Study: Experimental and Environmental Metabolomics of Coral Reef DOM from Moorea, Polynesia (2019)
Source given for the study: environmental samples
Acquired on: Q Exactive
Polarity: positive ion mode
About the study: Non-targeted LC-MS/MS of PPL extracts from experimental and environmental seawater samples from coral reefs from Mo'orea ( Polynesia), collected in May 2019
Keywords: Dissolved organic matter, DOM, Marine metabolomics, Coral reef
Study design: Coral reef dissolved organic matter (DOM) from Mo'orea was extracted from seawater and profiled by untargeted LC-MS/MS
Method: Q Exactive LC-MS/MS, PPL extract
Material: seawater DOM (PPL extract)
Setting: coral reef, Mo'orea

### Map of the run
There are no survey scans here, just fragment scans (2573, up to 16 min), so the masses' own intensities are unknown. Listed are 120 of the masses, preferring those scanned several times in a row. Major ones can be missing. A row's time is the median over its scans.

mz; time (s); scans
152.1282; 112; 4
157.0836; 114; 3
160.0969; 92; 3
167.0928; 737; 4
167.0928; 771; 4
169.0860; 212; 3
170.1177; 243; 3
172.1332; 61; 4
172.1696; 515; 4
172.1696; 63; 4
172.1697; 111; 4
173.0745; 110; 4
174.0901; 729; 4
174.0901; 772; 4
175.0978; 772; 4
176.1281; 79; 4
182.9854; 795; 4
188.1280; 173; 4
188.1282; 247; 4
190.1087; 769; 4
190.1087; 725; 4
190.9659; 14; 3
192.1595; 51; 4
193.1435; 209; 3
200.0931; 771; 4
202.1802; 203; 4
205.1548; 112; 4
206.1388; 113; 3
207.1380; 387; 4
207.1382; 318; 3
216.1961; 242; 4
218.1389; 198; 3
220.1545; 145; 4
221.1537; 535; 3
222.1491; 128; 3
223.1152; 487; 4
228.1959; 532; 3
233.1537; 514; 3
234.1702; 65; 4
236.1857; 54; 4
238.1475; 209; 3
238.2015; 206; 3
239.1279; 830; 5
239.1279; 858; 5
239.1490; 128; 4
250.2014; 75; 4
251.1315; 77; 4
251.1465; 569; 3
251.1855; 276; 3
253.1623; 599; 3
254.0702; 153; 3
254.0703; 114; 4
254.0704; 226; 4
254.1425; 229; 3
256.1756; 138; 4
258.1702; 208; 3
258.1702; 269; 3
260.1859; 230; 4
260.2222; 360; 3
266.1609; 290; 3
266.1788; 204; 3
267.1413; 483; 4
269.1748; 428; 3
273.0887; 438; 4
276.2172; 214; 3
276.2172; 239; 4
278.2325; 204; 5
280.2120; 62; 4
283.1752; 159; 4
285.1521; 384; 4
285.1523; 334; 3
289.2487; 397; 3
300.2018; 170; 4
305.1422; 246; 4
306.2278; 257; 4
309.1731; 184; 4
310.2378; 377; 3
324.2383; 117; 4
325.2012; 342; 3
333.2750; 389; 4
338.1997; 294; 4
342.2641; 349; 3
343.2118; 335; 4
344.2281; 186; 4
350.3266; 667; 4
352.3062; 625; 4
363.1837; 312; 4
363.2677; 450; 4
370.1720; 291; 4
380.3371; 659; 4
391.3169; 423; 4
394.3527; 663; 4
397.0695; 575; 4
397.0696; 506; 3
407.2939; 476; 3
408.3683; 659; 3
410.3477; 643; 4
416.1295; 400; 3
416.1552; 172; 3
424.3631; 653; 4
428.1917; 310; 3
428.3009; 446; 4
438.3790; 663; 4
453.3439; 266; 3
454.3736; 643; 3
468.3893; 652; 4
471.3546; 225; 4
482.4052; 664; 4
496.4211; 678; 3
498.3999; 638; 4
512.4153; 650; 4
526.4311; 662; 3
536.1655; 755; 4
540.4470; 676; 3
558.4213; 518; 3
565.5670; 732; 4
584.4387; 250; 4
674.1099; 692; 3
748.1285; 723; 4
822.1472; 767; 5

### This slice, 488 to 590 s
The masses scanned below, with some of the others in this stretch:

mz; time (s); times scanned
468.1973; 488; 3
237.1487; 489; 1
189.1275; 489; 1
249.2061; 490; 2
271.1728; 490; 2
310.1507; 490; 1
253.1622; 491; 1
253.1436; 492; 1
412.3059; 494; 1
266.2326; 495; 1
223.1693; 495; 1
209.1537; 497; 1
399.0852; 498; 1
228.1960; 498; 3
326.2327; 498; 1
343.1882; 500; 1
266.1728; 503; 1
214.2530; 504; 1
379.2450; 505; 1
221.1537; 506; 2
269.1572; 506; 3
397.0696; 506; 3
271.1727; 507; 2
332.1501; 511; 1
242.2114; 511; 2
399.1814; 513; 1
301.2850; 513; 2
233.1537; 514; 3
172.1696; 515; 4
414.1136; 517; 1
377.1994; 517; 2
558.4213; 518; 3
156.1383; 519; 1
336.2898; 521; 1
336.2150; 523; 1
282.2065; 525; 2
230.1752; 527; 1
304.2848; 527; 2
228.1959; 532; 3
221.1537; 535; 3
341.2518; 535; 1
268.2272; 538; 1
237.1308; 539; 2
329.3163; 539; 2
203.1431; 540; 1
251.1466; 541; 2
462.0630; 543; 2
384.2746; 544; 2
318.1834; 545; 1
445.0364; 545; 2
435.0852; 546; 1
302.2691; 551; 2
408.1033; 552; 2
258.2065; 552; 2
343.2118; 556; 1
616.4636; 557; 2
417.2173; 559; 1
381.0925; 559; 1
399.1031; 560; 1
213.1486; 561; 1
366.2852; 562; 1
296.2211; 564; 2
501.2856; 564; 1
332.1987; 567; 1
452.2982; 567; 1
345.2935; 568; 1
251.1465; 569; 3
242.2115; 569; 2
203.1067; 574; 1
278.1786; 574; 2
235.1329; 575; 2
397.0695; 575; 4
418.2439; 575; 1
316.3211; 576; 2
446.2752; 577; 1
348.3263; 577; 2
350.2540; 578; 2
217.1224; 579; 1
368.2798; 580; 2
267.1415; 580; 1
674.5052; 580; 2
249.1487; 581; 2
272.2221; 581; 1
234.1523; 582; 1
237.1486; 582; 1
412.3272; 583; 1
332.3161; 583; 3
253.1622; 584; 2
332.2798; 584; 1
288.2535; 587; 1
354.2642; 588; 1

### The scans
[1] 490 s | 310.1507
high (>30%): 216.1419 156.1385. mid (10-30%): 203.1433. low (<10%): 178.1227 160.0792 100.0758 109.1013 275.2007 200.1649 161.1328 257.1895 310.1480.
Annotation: Formula candidates: C13H28NO3S2+, score 0.08.

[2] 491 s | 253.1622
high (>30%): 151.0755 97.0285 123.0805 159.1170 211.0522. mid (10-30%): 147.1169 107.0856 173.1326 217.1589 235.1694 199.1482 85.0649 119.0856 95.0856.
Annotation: Small ions: 147.1169 C11H15+, 123.0805 C8H11O+, 119.0856 C9H11+, 107.0856 C8H11+, 95.0856 C7H11+, 85.0649 C5H9O+.

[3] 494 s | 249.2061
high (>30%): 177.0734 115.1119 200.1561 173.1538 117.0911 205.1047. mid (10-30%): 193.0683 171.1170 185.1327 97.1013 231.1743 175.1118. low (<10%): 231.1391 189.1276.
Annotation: Likely formula C13H28O4 ([M+H]+, ion C13H29O4+). Some main peaks are unassigned, so the spectrum may be mixed.

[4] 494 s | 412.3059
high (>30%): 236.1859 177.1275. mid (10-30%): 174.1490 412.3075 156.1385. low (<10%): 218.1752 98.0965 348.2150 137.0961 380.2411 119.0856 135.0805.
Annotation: Likely formula C23H41NO5 ([M+H]+, ion C23H42NO5+).
Annotated peaks: m/z 98.0965 C6H12N+; m/z 137.0961 C9H13O+; m/z 156.1385 C9H18NO+; m/z 174.1490 C9H20NO2+; m/z 177.1275 C12H17O+; m/z 218.1752 C11H24NO3+; m/z 236.1859 C11H26NO4+; m/z 412.3075 precursor

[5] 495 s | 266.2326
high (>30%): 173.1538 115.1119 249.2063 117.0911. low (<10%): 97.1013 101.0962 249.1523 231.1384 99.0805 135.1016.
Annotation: Elutes with scan 3, and the two masses fit one molecule, C13H28O4, as [M+H]+ there and [M+NH4]+ here. [M+NH4]+ of C13H28O4, probably Tri(propylene glycol) butyl ether, CCCCOCC(C)OCC(C)OCC(C)O. Class: Organooxygen compounds.
Annotated peaks: m/z 97.1013 C7H13+; m/z 115.1119 C7H15O+ (piece *C(C)COCCCC); m/z 117.0911 C6H13O2+ (piece *CC(C)OCC(C)O); m/z 173.1538 C10H21O2+ (piece *C(C)COC(C)COCCCC); m/z 249.2063 C13H29O4+ (NH3 lost)
Candidates for C13H28O4 [M+NH4]+, with the chance of each: Tri(propylene glycol) butyl ether, CCCCOCC(C)OCC(C)OCC(C)O 71%; 3-[3-(3-butoxypropoxy)propoxy]propan-1-ol, CCCCOCCCOCCCOCCCO 8%; none of these 21%

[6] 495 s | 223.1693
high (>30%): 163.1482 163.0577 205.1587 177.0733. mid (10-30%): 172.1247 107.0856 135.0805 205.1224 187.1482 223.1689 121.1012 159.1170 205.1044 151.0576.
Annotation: Likely formula C14H22O2 ([M+H]+, ion C14H23O2+).
Annotated peaks: m/z 107.0856 C8H11+; m/z 121.1012 C9H13+; m/z 135.0805 C9H11O+ (C5H12O lost); m/z 159.1170 C12H15+; m/z 163.1482 C12H19+ (C2H4O2 lost); m/z 172.1247 C13H16+•; m/z 187.1482 C14H19+ (2 H2O lost); m/z 205.1587 C14H21O+ (H2O lost); m/z 223.1689 precursor

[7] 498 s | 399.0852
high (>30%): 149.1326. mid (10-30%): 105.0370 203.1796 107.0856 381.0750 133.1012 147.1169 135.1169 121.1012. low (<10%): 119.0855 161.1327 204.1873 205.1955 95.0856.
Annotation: Formula candidates: C16H19N2O8S+, score 0.17. Neutral losses: H2O to 381.0750. Small ions: 161.1327 C12H17+, 149.1326 C11H17+, 147.1169 C11H15+, 135.1169 C10H15+, 133.1012 C10H13+, 121.1012 C9H13+, 119.0855 C9H11+, 107.0856 C8H11+, 95.0856 C7H11+.

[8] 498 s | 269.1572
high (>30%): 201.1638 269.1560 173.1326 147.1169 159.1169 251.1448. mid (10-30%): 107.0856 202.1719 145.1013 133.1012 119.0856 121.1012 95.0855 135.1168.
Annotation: Best ion formula, uncertain: C15H25O2S+.
Annotated peaks: m/z 95.0855 C7H11+; m/z 107.0856 C8H11+; m/z 119.0856 C9H11+; m/z 121.1012 C9H13+; m/z 133.1012 C10H13+; m/z 135.1168 C10H15+; m/z 145.1013 C11H13+; m/z 147.1169 C11H15+; m/z 159.1169 C12H15+; m/z 173.1326 C13H17+; m/z 201.1638 C15H21+; m/z 202.1719 C15H22+•; m/z 269.1560 precursor

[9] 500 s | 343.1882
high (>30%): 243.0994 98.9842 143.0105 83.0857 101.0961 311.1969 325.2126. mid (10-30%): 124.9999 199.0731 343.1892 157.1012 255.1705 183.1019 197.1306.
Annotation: [M+H]+ of C14H31O7P; a weak lead is bis(2-butoxyethyl) 2-hydroxyethyl phosphate, CCCCOCCOP(=O)(OCCO)OCCOCCCC or something close to it.
Annotated peaks: m/z 83.0857 C6H11+; m/z 98.9842 H4O4P+; m/z 101.0961 C6H13O+; m/z 124.9999 C2H6O4P+; m/z 143.0105 C2H8O5P+; m/z 157.1012 C12H13+; m/z 183.1019 C10H15O3+; m/z 197.1306 C8H22O3P+; m/z 199.0731 C6H16O5P+; m/z 243.0994 C8H20O6P+; m/z 343.1892 precursor
Candidates for C14H31O7P [M+H]+, with the chance of each: bis(2-butoxyethyl) 2-hydroxyethyl phosphate, CCCCOCCOP(=O)(OCCO)OCCOCCCC 27%; none of these 73%

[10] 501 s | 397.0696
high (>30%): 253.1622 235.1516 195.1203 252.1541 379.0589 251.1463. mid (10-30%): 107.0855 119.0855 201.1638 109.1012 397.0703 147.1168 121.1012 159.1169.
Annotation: Neutral losses: H2O to 379.0589. Small ions: 159.1169 C12H15+, 147.1168 C11H15+, 121.1012 C9H13+, 119.0855 C9H11+, 109.1012 C8H13+, 107.0855 C8H11+.

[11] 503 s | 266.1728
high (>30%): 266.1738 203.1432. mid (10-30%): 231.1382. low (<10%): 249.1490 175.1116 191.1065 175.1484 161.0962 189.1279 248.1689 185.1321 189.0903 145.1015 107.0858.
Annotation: Ion formula C13H25NNaO3+; adduct and structure open. This ion alone may not settle the call.

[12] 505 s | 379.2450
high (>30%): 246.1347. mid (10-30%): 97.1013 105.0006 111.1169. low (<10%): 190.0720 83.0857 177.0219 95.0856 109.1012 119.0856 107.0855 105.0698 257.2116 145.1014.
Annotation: Formula candidates: C18H39N2O2S2+, score 0.12. Small ions: 111.1169 C8H15+, 97.1013 C7H13+, 83.0857 C6H11+.

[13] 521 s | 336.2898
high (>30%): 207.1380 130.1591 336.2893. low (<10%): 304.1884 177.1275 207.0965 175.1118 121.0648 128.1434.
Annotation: Ion formula C21H38NO2+; adduct and structure open.
Annotated peaks: m/z 130.1591 C8H20N+; m/z 177.1275 C12H17O+; m/z 207.1380 C13H19O2+; m/z 336.2893 precursor

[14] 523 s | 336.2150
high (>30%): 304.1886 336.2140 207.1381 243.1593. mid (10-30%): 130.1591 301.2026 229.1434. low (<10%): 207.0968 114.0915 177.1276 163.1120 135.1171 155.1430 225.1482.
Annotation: Ion formula C17H31NNaO4+; adduct and structure open. This ion alone may not settle the call.
Annotated peaks: m/z 114.0915 C6H12NO+; m/z 130.1591 C8H20N+; m/z 135.1171 C10H15+; m/z 155.1430 C10H19O+; m/z 163.1120 C11H15O+; m/z 177.1276 C12H17O+; m/z 207.1381 C13H19O2+; m/z 225.1482 C13H21O3+; m/z 229.1434 C12H21O4+; m/z 243.1593 C13H23O4+ (C4H8NNa lost); m/z 304.1886 C16H27NNaO3+ (CH4O lost); m/z 336.2140 precursor

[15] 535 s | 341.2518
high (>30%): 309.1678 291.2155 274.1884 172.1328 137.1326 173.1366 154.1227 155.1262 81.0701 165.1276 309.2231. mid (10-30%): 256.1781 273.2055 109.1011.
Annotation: Best ion formula, uncertain: C19H34NO4+. The selected precursor is its M+1 isotope peak.

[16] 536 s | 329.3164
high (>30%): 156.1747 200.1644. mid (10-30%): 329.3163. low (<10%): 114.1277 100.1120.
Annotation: Likely formula C19H40N2O2 ([M+H]+, ion C19H41N2O2+). Class: Carboxylic acids and derivatives.
Annotated peaks: m/z 100.1120 C6H14N+; m/z 114.1277 C7H16N+; m/z 156.1747 C10H22N+; m/z 200.1644 C11H22NO2+; m/z 329.3163 precursor

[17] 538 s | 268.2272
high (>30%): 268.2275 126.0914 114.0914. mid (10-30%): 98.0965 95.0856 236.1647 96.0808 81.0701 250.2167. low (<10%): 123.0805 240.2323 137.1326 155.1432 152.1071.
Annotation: Ion formula C16H30NO2+; adduct and structure open.
Annotated peaks: m/z 81.0701 C6H9+; m/z 95.0856 C7H11+; m/z 96.0808 C6H10N+; m/z 98.0965 C6H12N+; m/z 114.0914 C6H12NO+; m/z 123.0805 C8H11O+; m/z 126.0914 C7H12NO+; m/z 137.1326 C10H17+; m/z 152.1071 C9H14NO+; m/z 155.1432 C10H19O+; m/z 240.2323 C15H30NO+ (CO lost); m/z 250.2167 C16H28NO+ (H2O lost); m/z 268.2275 precursor

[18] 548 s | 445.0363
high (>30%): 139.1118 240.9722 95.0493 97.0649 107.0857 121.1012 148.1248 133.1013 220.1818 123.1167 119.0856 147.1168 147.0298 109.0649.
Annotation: Small ions: 147.1168 C11H15+, 139.1118 C9H15O+, 133.1013 C10H13+, 123.1167 C9H15+, 121.1012 C9H13+, 119.0856 C9H11+, 109.0649 C7H9O+, 107.0857 C8H11+, 97.0649 C6H9O+, 95.0493 C6H7O+.

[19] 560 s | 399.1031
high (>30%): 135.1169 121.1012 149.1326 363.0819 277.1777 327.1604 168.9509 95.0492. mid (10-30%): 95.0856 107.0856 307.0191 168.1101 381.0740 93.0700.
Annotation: Formula candidates: C16H19N2O10+, score 0.09. Neutral losses: 2 H2O to 363.0819. Small ions: 149.1326 C11H17+, 135.1169 C10H15+, 121.1012 C9H13+, 107.0856 C8H11+, 95.0856 C7H11+, 95.0492 C6H7O+, 93.0700 C7H9+.

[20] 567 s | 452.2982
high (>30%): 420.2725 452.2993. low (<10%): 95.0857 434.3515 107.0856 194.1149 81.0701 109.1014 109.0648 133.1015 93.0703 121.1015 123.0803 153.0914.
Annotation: Likely formula C23H43NO6 ([M+Na]+, ion C23H43NNaO6+).
Annotated peaks: m/z 95.0857 C7H11+; m/z 107.0856 C8H11+; m/z 194.1149 C9H17NNaO2+; m/z 420.2725 C22H39NNaO5+ (CH4O lost); m/z 452.2993 precursor

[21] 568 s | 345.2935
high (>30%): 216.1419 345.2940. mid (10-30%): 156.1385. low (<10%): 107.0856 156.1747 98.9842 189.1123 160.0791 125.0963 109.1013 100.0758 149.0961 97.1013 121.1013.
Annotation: Formula candidates: C19H41N2OS+, score 0.26. Small ions: 156.1747 C10H22N+, 156.1385 C9H18NO+, 107.0856 C8H11+.

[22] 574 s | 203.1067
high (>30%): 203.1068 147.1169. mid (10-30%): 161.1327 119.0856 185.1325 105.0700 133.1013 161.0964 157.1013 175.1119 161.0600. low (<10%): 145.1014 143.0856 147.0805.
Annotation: Ion formula C13H15O2+; adduct and structure open.
Annotated peaks: m/z 105.0700 C8H9+ (C5H6O2 lost); m/z 119.0856 C9H11+ (C4H4O2 lost); m/z 133.1013 C10H13+ (C3H2O2 lost); m/z 143.0856 C11H11+ (C2H4O2 lost); m/z 145.1014 C11H13+ (C2H2O2 lost); m/z 147.0805 C10H11O+ (C3H4O lost); m/z 147.1169 C11H15+ (C2O2 lost); m/z 157.1013 C12H13+ (CH2O2 lost); m/z 161.0600 C10H9O2+ (C3H6 lost); m/z 161.0964 C11H13O+ (C2H2O lost); m/z 175.1119 C12H15O+ (CO lost); m/z 203.1068 precursor

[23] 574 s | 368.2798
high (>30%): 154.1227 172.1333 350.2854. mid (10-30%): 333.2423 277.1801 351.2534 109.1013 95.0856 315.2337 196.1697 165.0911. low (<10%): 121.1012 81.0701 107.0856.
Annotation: Ion formula C21H38NO4+; adduct and structure open.
Annotated peaks: m/z 81.0701 C6H9+; m/z 95.0856 C7H11+; m/z 107.0856 C8H11+; m/z 109.1013 C8H13+; m/z 121.1012 C9H13+; m/z 154.1227 C9H16NO+; m/z 165.0911 C10H13O2+; m/z 172.1333 C9H18NO2+; m/z 196.1697 C12H22NO+; m/z 333.2423 C21H33O3+ (H2O + NH3 lost); m/z 351.2534 C21H35O4+ (NH3 lost)

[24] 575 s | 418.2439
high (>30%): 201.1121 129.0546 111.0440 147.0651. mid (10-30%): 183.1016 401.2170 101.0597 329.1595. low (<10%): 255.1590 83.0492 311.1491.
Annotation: C20H32O8, [M+NH4]+: (AA-BD)2 cylic or an isomer (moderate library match). O=C1CCCCC(=O)OCCCCOC(=O)CCCCC(=O)OCCCCO1.
Annotated peaks: m/z 83.0492 C5H7O+; m/z 101.0597 C5H9O2+; m/z 111.0440 C6H7O2+; m/z 129.0546 C6H9O3+; m/z 147.0651 C6H11O4+; m/z 183.1016 C10H15O3+; m/z 201.1121 C10H17O4+; m/z 255.1590 C14H23O4+; m/z 401.2170 C20H33O8+ (NH3 lost)

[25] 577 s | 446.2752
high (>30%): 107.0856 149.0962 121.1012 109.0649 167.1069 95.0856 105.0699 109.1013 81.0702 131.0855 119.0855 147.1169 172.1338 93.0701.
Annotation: Ion formula C22H40NO8+; adduct and structure open.
Annotated peaks: m/z 81.0702 C6H9+; m/z 93.0701 C7H9+; m/z 95.0856 C7H11+; m/z 105.0699 C8H9+; m/z 107.0856 C8H11+; m/z 109.0649 C7H9O+; m/z 109.1013 C8H13+; m/z 119.0855 C9H11+; m/z 121.1012 C9H13+; m/z 131.0855 C10H11+; m/z 147.1169 C11H15+; m/z 149.0962 C10H13O+; m/z 167.1069 C10H15O2+; m/z 172.1338 C9H18NO2+

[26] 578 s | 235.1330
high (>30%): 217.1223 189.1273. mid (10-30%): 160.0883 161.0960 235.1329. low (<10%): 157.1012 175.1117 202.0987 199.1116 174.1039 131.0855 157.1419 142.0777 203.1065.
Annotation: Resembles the [M+H-H2O]+ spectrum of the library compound (C=C(C)C1(O)CC2(C)C(=CC1=O)CCC(O)C2C, m/z 233.1536); the precursor differs by +O -CH2. Ion formula C14H19O3+. The scaffold is a hypothesis.
Annotated peaks: m/z 131.0855 C10H11+; m/z 157.1012 C12H13+ (C2H6O3 lost); m/z 160.0883 C11H12O+•; m/z 161.0960 C11H13O+ (C3H6O2 lost); m/z 175.1117 C12H15O+ (C2H4O2 lost); m/z 189.1273 C13H17O+ (CH2O2 lost); m/z 199.1116 C14H15O+ (2 H2O lost); m/z 217.1223 C14H17O2+ (H2O lost); m/z 235.1329 precursor

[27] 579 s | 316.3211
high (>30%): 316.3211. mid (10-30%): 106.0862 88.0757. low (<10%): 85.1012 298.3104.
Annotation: Ion formula C19H42NO2+; adduct and structure open.
Annotated peaks: m/z 85.1012 C6H13+; m/z 298.3104 C19H40NO+ (H2O lost); m/z 316.3211 precursor

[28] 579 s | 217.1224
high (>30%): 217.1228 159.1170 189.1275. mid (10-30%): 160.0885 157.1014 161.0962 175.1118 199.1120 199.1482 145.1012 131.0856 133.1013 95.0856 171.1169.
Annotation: Ion formula C14H17O2+; adduct and structure open.
Annotated peaks: m/z 95.0856 C7H11+; m/z 131.0856 C10H11+ (C4H6O2 lost); m/z 133.1013 C10H13+ (C4H4O2 lost); m/z 145.1012 C11H13+ (C3H4O2 lost); m/z 157.1014 C12H13+ (C2H4O2 lost); m/z 159.1170 C12H15+ (C2H2O2 lost); m/z 160.0885 C11H12O+•; m/z 161.0962 C11H13O+ (C3H4O lost); m/z 171.1169 C13H15+ (CH2O2 lost); m/z 175.1118 C12H15O+ (C2H2O lost); m/z 189.1275 C13H17O+ (CO lost); m/z 199.1120 C14H15O+ (H2O lost); m/z 217.1228 precursor

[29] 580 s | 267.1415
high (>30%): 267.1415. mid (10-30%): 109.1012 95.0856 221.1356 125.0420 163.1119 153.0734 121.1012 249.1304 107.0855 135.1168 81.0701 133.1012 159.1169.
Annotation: Best ion formula, uncertain: C15H23O2S+.
Annotated peaks: m/z 81.0701 C6H9+; m/z 95.0856 C7H11+; m/z 107.0855 C8H11+; m/z 109.1012 C8H13+; m/z 121.1012 C9H13+; m/z 125.0420 C7H9S+; m/z 133.1012 C10H13+; m/z 135.1168 C10H15+; m/z 153.0734 C9H13S+; m/z 159.1169 C12H15+; m/z 163.1119 C11H15O+; m/z 249.1304 C15H21OS+ (H2O lost); m/z 267.1415 precursor

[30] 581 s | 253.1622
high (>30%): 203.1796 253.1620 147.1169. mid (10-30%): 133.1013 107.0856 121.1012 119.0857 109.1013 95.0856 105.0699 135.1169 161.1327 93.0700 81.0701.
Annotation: Best ion formula, uncertain: C15H25OS+.
Annotated peaks: m/z 81.0701 C6H9+; m/z 93.0700 C7H9+; m/z 95.0856 C7H11+; m/z 105.0699 C8H9+; m/z 107.0856 C8H11+; m/z 109.1013 C8H13+; m/z 119.0857 C9H11+; m/z 121.1012 C9H13+; m/z 133.1013 C10H13+; m/z 135.1169 C10H15+; m/z 147.1169 C11H15+; m/z 161.1327 C12H17+ (C3H8OS lost); m/z 203.1796 C15H23+ (H2OS lost); m/z 253.1620 precursor

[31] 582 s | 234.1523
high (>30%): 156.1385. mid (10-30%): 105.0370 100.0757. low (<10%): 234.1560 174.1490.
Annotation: Best ion formula, uncertain: C11H24NO2S+.
Annotated peaks: m/z 100.0757 C5H10NO+; m/z 105.0370 C4H9OS+; m/z 156.1385 C9H18NO+ (C2H6OS lost)

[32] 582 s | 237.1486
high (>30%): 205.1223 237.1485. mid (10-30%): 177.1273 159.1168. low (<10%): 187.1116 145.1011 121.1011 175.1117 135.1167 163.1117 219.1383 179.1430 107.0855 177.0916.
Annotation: Likely formula C14H20O3 ([M+H]+, ion C14H21O3+).
Annotated peaks: m/z 145.1011 C11H13+ (C3H8O3 lost); m/z 159.1168 C12H15+ (C2H6O3 lost); m/z 177.1273 C12H17O+ (C2H4O2 lost); m/z 187.1116 C13H15O+; m/z 205.1223 C13H17O2+ (CH4O lost); m/z 237.1485 precursor

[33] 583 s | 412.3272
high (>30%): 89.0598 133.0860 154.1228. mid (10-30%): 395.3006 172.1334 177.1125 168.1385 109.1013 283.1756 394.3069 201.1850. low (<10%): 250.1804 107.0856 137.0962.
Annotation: Ion formula C20H46NO7+; adduct and structure open. Class: Organooxygen compounds.
Annotated peaks: m/z 89.0598 C4H9O2+; m/z 107.0856 C8H11+; m/z 109.1013 C8H13+; m/z 133.0860 C6H13O3+; m/z 137.0962 C9H13O+; m/z 154.1228 C9H16NO+; m/z 168.1385 C10H18NO+; m/z 172.1334 C9H18NO2+; m/z 177.1125 C8H17O4+; m/z 201.1850 C12H25O2+; m/z 283.1756 C12H27O7+; m/z 395.3006 C20H43O7+ (NH3 lost)

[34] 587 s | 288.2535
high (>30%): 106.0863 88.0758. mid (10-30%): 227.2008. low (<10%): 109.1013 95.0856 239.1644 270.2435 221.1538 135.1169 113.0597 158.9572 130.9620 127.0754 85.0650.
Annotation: Formula C16H33NO3, ion [M+H]+. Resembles Lauryl diethanolamide (C(CCCCCC)CCCCC(=O)N(CCO)CCO) but not peak for peak; possibly an isomer. Chain, branch and double-bond positions are not determined.
Annotated peaks: m/z 88.0758 C4H10NO+; m/z 95.0856 C7H11+; m/z 106.0863 C4H12NO2+; m/z 109.1013 C8H13+; m/z 227.2008 C14H27O2+ (C2H7NO lost); m/z 270.2435 C16H32NO2+ (H2O lost)

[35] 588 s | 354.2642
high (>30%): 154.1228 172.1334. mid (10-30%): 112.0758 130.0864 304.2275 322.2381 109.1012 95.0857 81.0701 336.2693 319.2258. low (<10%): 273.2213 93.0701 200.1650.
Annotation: Ion formula C20H36NO4+; adduct and structure open.
Annotated peaks: m/z 81.0701 C6H9+; m/z 93.0701 C7H9+; m/z 95.0857 C7H11+; m/z 109.1012 C8H13+; m/z 112.0758 C6H10NO+; m/z 130.0864 C6H12NO2+; m/z 154.1228 C9H16NO+; m/z 172.1334 C9H18NO2+; m/z 200.1650 C11H22NO2+; m/z 273.2213 C19H29O+; m/z 304.2275 C19H30NO2+; m/z 322.2381 C19H32NO3+ (CH4O lost)

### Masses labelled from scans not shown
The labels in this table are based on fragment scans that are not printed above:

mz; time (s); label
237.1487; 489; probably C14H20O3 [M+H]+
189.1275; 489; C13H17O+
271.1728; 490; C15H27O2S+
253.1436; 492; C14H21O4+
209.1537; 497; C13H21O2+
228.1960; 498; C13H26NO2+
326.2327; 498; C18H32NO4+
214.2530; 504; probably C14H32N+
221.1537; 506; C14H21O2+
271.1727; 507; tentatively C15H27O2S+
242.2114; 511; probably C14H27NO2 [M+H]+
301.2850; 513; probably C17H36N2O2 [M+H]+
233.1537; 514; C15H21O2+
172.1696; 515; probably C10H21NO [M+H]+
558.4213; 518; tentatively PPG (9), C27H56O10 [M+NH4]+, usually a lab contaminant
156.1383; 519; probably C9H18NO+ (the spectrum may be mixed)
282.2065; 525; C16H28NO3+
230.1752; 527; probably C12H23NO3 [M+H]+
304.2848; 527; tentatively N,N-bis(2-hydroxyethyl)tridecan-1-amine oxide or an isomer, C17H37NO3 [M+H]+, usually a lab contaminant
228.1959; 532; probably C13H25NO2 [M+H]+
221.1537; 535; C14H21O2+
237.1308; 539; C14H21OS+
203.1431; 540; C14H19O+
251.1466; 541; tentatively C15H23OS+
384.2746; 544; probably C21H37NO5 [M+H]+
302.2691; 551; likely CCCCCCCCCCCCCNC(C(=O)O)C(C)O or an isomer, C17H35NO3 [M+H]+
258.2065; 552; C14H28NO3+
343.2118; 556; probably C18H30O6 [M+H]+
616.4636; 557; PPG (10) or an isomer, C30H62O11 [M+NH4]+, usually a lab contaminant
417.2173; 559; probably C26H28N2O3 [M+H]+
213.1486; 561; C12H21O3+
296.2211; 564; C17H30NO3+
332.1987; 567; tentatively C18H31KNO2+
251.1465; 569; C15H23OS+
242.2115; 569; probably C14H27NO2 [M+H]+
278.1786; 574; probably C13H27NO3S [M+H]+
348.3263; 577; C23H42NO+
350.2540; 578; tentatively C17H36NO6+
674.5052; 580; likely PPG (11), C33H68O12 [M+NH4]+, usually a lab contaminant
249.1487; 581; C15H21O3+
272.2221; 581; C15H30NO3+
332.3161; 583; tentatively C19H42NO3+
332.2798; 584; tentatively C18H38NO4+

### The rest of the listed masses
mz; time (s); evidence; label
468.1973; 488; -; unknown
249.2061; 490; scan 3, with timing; probably [M+H]+ of the molecule that gives 266.2326 (likely Tri(propylene glycol) butyl ether), usually a lab contaminant
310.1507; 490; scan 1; unknown
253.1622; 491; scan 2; unknown
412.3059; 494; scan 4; probably C23H41NO5 [M+H]+
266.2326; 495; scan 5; likely Tri(propylene glycol) butyl ether, C13H28O4 [M+NH4]+, usually a lab contaminant
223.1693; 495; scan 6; probably C14H22O2 [M+H]+
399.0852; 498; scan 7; unknown
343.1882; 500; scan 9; tentatively bis(2-butoxyethyl) 2-hydroxyethyl phosphate or an isomer, C14H31O7P [M+H]+, usually a lab contaminant
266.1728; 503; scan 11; probably C13H25NNaO3+
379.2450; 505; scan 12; unknown
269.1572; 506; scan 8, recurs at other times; tentatively C15H25O2S+ (perhaps background, or a peak's tail)
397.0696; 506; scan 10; unknown
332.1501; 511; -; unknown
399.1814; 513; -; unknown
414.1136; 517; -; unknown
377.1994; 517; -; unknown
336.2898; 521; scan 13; C21H38NO2+
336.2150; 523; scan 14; probably C17H31NNaO4+
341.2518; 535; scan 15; perhaps an isotope peak of C19H34NO4+
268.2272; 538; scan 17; C16H30NO2+
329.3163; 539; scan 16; probably C19H40N2O2 [M+H]+
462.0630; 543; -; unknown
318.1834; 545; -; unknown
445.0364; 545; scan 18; unknown
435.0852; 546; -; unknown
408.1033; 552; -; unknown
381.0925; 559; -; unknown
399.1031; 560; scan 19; unknown
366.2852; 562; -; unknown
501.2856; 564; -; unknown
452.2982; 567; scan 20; probably C23H43NO6 [M+Na]+
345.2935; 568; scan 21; unknown
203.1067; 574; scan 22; C13H15O2+
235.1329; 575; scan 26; C14H19O3+
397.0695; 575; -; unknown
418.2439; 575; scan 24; tentatively (AA-BD)2 cylic or an isomer, C20H32O8 [M+NH4]+, usually a lab contaminant
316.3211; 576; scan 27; C19H42NO2+
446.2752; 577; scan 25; C22H40NO8+
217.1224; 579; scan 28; C14H17O2+
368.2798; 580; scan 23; C21H38NO4+
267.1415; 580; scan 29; tentatively C15H23O2S+
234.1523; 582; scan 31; tentatively C11H24NO2S+
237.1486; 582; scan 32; probably C14H20O3 [M+H]+
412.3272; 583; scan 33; C20H46NO7+
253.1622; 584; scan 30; tentatively C15H25OS+
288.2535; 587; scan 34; tentatively Lauryl diethanolamide or an isomer, C16H33NO3 [M+H]+, usually a lab contaminant
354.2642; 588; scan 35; C20H36NO4+

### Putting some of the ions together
- At 495 s, 2 masses probably come from one molecule, likely Tri(propylene glycol) butyl ether (C13H28O4), usually a lab contaminant: 266.2326 [M+NH4]+ and 249.2061 [M+H]+.